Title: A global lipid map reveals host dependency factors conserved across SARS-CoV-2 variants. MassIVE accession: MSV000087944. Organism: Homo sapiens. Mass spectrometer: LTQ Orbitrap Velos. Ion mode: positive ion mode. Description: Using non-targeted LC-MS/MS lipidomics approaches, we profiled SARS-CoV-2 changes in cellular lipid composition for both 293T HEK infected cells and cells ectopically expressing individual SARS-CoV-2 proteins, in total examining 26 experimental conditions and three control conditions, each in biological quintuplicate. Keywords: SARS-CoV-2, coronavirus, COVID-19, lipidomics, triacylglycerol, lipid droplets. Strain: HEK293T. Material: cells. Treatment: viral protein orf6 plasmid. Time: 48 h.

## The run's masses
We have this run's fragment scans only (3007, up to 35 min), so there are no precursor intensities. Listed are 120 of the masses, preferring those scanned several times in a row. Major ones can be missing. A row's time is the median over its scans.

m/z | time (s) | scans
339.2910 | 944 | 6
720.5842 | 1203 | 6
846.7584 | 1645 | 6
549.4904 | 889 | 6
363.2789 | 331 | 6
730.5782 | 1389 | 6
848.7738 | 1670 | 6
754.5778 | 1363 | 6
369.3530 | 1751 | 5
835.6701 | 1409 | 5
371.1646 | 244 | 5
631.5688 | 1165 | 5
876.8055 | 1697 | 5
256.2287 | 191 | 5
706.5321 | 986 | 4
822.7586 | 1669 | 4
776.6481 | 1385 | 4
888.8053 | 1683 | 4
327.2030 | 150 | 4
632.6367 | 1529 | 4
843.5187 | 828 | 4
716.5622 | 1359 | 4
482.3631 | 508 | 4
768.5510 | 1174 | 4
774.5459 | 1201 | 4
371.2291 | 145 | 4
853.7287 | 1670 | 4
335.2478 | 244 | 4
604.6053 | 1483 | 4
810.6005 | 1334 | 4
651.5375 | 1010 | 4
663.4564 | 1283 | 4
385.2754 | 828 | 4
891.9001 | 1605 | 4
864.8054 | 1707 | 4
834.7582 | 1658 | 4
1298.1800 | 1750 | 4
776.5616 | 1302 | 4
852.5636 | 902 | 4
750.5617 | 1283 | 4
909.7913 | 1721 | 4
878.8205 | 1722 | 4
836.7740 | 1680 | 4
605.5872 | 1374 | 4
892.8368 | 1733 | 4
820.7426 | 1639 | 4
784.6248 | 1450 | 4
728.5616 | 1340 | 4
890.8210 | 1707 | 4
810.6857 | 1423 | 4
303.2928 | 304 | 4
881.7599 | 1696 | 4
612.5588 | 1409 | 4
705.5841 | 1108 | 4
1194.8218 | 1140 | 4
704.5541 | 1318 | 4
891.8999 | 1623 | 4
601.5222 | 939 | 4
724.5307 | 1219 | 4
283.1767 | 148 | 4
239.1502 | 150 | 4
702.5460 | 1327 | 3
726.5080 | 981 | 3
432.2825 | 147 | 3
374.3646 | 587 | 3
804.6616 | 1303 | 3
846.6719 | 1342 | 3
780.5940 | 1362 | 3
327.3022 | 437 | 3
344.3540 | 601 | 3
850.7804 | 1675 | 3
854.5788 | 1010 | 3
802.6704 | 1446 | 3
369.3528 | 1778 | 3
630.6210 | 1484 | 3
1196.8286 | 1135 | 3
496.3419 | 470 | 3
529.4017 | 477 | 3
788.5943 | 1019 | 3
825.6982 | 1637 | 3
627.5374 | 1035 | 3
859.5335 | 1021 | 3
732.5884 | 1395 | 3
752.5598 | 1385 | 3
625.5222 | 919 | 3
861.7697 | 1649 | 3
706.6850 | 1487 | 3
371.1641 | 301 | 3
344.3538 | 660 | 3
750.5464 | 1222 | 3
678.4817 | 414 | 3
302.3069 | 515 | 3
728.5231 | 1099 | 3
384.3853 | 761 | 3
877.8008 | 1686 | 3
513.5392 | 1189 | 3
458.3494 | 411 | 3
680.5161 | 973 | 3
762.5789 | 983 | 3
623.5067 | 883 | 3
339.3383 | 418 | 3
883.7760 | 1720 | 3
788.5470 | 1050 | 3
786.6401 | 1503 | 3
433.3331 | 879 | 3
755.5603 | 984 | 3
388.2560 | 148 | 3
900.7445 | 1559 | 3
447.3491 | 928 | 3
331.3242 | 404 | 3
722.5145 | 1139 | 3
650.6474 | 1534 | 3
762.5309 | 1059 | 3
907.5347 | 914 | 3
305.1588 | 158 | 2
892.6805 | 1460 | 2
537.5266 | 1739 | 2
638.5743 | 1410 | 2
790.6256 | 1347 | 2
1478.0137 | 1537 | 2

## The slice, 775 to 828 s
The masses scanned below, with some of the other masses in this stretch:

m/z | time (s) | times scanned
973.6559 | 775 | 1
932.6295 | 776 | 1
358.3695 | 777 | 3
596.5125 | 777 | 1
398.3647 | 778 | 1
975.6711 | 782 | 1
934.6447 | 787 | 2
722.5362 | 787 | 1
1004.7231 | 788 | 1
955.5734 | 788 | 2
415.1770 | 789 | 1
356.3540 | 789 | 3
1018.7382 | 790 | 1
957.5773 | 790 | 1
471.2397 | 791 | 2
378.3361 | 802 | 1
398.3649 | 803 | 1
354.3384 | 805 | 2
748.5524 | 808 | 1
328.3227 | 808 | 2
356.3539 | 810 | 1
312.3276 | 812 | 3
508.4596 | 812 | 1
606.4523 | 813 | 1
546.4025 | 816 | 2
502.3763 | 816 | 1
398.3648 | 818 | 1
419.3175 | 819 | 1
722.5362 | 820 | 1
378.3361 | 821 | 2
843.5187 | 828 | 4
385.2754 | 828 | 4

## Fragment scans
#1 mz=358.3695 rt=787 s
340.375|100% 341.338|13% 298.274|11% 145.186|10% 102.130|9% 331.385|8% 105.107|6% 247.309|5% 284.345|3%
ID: Best ion formula, uncertain: C22H48NO2+. Some main peaks are unassigned, so the spectrum may be mixed.

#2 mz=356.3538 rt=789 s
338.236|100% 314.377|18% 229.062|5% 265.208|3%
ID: Composition C22H46NO2+; not identified further. Some main peaks are unassigned, so the spectrum may be mixed.

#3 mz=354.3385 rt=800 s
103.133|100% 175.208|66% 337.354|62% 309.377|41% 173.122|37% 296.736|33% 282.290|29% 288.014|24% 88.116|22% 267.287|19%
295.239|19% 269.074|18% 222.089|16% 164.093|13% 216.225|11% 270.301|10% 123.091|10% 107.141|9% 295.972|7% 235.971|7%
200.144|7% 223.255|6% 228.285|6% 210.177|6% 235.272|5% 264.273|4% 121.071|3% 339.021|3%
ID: Composition C22H44NO2+; not identified further. This scan alone may not settle the call. Some main peaks are unassigned, so the spectrum may be mixed.

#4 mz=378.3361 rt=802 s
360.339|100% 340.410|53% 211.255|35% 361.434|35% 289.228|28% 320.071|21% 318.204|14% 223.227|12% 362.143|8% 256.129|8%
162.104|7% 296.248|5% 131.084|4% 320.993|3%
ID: Best ion formula, uncertain: C22H45NNaO2+. Another ion of the same compound would help confirm this. Some main peaks are unassigned, so the spectrum may be mixed.

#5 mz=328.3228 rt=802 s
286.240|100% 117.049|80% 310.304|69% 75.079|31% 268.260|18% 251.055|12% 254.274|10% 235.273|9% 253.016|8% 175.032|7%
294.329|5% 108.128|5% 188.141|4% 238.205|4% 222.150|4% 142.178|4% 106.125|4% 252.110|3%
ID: Best ion formula, uncertain: C20H42NO2+. This scan alone may not settle the call. Some main peaks are unassigned, so the spectrum may be mixed.

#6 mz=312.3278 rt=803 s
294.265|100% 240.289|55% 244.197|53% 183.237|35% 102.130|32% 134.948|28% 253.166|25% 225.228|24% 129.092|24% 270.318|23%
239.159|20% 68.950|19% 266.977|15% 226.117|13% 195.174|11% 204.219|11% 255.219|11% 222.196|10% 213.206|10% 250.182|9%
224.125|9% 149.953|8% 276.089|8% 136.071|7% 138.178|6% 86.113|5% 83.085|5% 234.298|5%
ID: Best ion formula, uncertain: C20H42NO+. This scan alone may not settle the call. Some main peaks are unassigned, so the spectrum may be mixed.

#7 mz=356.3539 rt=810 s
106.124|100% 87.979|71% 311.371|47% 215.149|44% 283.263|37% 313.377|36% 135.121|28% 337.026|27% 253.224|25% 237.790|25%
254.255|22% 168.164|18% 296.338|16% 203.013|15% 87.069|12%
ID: Best ion formula, uncertain: C22H46NO2+. Some main peaks are unassigned, so the spectrum may be mixed.

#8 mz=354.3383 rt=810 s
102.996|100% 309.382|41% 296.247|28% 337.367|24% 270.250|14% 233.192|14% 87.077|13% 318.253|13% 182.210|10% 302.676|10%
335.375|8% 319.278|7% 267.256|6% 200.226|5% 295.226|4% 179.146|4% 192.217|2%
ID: Best ion formula, uncertain: C22H44NO2+. This scan alone may not settle the call. Some main peaks are unassigned, so the spectrum may be mixed.

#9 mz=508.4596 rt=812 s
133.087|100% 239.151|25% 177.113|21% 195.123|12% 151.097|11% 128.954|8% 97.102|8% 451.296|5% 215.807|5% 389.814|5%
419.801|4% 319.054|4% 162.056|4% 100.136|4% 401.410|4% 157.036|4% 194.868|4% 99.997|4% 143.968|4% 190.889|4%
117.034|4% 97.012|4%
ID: Ion C28H62NO6+, likely [M+NH4]+ of C28H58O6; structure open. Estimated probability 0.95. Class: Organooxygen compounds.
Candidates for C28H58O6 [M+NH4]+, with the chance of each: 2-[2-[2-[2-(2-octadecoxyethoxy)ethoxy]ethoxy]ethoxy]ethanol, CCCCCCCCCCCCCCCCCCOCCOCCOCCOCCOCCO, p=50%; CCCCCCCCCCCCCCCCCCC(O)COCCOCCOCCOCCO, p=3%; none of these, p=47%
Peak assignments: 97.102: C7H13+; 151.097: C6H15O4+; 195.123: C8H19O5+; 239.151: C10H23O6+

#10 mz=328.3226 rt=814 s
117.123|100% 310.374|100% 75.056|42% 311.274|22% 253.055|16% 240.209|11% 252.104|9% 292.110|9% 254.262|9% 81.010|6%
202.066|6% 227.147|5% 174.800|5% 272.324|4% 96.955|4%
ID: Composition C20H42NO2+; not identified further. Some main peaks are unassigned, so the spectrum may be mixed.

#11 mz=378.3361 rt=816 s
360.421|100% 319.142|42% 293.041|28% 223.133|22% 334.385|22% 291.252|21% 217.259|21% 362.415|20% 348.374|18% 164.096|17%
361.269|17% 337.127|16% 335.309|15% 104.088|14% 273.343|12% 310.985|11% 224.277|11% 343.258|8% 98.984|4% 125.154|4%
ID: Composition C22H45NNaO2+; not identified further. Another ion of the same compound would help confirm this. Some main peaks are unassigned, so the spectrum may be mixed.

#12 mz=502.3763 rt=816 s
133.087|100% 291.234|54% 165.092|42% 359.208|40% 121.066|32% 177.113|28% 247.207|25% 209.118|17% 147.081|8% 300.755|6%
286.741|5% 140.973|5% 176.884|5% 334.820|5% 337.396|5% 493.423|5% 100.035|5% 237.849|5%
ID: [M+NH4]+ of C27H48O7; a weak lead is CCCCCCCCCc1ccc(OCCOCCOCCOCCOCCOCCO)cc1 or something close to it. Estimated probability 0.51. Class: Benzene and substituted derivatives.
Candidates for C27H48O7 [M+NH4]+, with the chance of each: CCCCCCCCCc1ccc(OCCOCCOCCOCCOCCOCCO)cc1, p=37%; CCCCCCC(C)(C)c1ccc(OCCOCCOCCOCCOCCOCCO)cc1, p=29%; CCC(C)CCC(CC)c1ccc(OCCOCCOCCOCCOCCOCCO)cc1, p=4%; none of these, p=30%
Peak assignments: 121.066: C8H9O+; 147.081: C10H11O+; 165.092: C10H13O2+; 209.118: C12H17O3+; 247.207: C17H27O+; 359.208: C18H31O7+

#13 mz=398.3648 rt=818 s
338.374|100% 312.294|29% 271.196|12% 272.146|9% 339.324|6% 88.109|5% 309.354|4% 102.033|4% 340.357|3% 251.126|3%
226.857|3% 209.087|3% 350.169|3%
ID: Composition C24H48NO3+; not identified further. This scan alone may not settle the call. Some main peaks are unassigned, so the spectrum may be mixed.

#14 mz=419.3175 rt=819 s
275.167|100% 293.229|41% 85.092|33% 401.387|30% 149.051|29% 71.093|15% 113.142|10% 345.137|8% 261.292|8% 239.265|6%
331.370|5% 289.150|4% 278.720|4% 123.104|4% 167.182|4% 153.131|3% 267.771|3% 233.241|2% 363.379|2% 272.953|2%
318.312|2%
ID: Composition C26H43O4+; not identified further. This scan alone may not settle the call. Some main peaks are unassigned, so the spectrum may be mixed.

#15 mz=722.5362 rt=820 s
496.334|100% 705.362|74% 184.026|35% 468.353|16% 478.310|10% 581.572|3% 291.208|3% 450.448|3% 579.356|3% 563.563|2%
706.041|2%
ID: Best ion formula, uncertain: C38H77NO9P+. This scan alone may not settle the call. Some main peaks are unassigned, so the spectrum may be mixed.

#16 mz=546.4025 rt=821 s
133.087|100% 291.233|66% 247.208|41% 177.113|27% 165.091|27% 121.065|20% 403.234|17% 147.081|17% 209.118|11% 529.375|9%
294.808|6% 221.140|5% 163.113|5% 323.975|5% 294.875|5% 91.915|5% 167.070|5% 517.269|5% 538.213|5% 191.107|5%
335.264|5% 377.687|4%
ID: [M+NH4]+ of C29H52O8; a weak lead is CCCCCCCCCc1ccc(OCCOCCOCCOCCOCCOCCOCCO)cc1 or something close to it. Estimated probability 0.51.
Candidates for C29H52O8 [M+NH4]+, with the chance of each: CCCCCCCCCc1ccc(OCCOCCOCCOCCOCCOCCOCCO)cc1, p=21%; CCCCCCC(C)(C)c1ccc(OCCOCCOCCOCCOCCOCCOCCO)cc1, p=17%; none of these, p=62%
Peak assignments: 121.065: C8H9O+; 147.081: C10H11O+; 163.113: C11H15O+; 165.091: C10H13O2+; 191.107: C12H15O2+; 209.118: C12H17O3+; 247.208: C17H27O+; 291.233: C19H31O2+; 403.234: C20H35O8+; 529.375: C29H53O8+

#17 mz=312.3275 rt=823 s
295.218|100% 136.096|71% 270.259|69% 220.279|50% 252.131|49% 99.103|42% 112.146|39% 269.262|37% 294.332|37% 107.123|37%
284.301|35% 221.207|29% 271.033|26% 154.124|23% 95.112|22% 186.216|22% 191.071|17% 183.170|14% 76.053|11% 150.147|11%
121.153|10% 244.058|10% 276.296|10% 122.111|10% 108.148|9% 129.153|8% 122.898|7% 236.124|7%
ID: Best ion formula, uncertain: C20H42NO+. Some main peaks are unassigned, so the spectrum may be mixed.

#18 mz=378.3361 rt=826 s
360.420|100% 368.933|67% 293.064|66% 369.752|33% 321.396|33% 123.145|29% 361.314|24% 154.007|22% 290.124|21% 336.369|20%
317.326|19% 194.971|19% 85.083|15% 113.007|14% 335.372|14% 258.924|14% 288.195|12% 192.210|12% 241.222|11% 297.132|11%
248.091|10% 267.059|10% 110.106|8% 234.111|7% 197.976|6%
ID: Best ion formula, uncertain: C22H45NNaO2+. Another ion of the same compound would help confirm this. Some main peaks are unassigned, so the spectrum may be mixed.

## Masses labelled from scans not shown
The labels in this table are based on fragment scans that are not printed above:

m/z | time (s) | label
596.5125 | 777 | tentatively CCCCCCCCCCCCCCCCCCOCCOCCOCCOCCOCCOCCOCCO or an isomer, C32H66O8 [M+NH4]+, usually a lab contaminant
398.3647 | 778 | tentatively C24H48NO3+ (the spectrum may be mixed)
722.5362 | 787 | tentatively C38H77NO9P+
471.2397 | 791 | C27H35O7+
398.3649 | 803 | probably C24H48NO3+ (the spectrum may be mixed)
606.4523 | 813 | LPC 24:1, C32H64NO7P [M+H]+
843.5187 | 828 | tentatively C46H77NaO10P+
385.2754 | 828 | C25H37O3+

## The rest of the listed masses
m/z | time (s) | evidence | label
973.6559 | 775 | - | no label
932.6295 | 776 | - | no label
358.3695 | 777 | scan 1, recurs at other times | tentatively C22H48NO2+ (the spectrum may be mixed) (perhaps background, or a peak's tail)
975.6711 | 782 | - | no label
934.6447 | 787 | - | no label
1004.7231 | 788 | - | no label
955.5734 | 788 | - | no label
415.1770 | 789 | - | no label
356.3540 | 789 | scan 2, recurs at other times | probably C22H46NO2+ (the spectrum may be mixed) (perhaps background, or a peak's tail)
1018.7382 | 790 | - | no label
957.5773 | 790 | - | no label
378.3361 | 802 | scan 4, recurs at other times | tentatively C22H45NNaO2+ (the spectrum may be mixed) (perhaps background, or a peak's tail)
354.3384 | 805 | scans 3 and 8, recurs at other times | probably C22H44NO2+ (the spectrum may be mixed) (perhaps background, or a peak's tail)
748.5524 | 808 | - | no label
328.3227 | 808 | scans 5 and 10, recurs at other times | tentatively C20H42NO2+ (the spectrum may be mixed) (perhaps background, or a peak's tail)
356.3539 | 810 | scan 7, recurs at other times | tentatively C22H46NO2+ (the spectrum may be mixed) (perhaps background, or a peak's tail)
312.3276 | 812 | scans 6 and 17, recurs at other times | tentatively C20H42NO+ (the spectrum may be mixed) (perhaps background, or a peak's tail)
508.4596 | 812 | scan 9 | probably C28H58O6 [M+NH4]+
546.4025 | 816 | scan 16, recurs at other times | tentatively CCCCCCCCCc1ccc(OCCOCCOCCOCCOCCOCCOCCO)cc1 or an isomer, C29H52O8 [M+NH4]+, usually a lab contaminant (perhaps background, or a peak's tail)
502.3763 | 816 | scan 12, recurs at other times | tentatively CCCCCCCCCc1ccc(OCCOCCOCCOCCOCCOCCO)cc1 or an isomer, C27H48O7 [M+NH4]+, usually a lab contaminant (perhaps background, or a peak's tail)
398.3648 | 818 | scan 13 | probably C24H48NO3+ (the spectrum may be mixed)
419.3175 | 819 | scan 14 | probably C26H43O4+ (the spectrum may be mixed)
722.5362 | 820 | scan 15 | tentatively C38H77NO9P+ (the spectrum may be mixed)
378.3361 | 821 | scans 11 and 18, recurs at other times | probably C22H45NNaO2+ (the spectrum may be mixed) (perhaps background, or a peak's tail)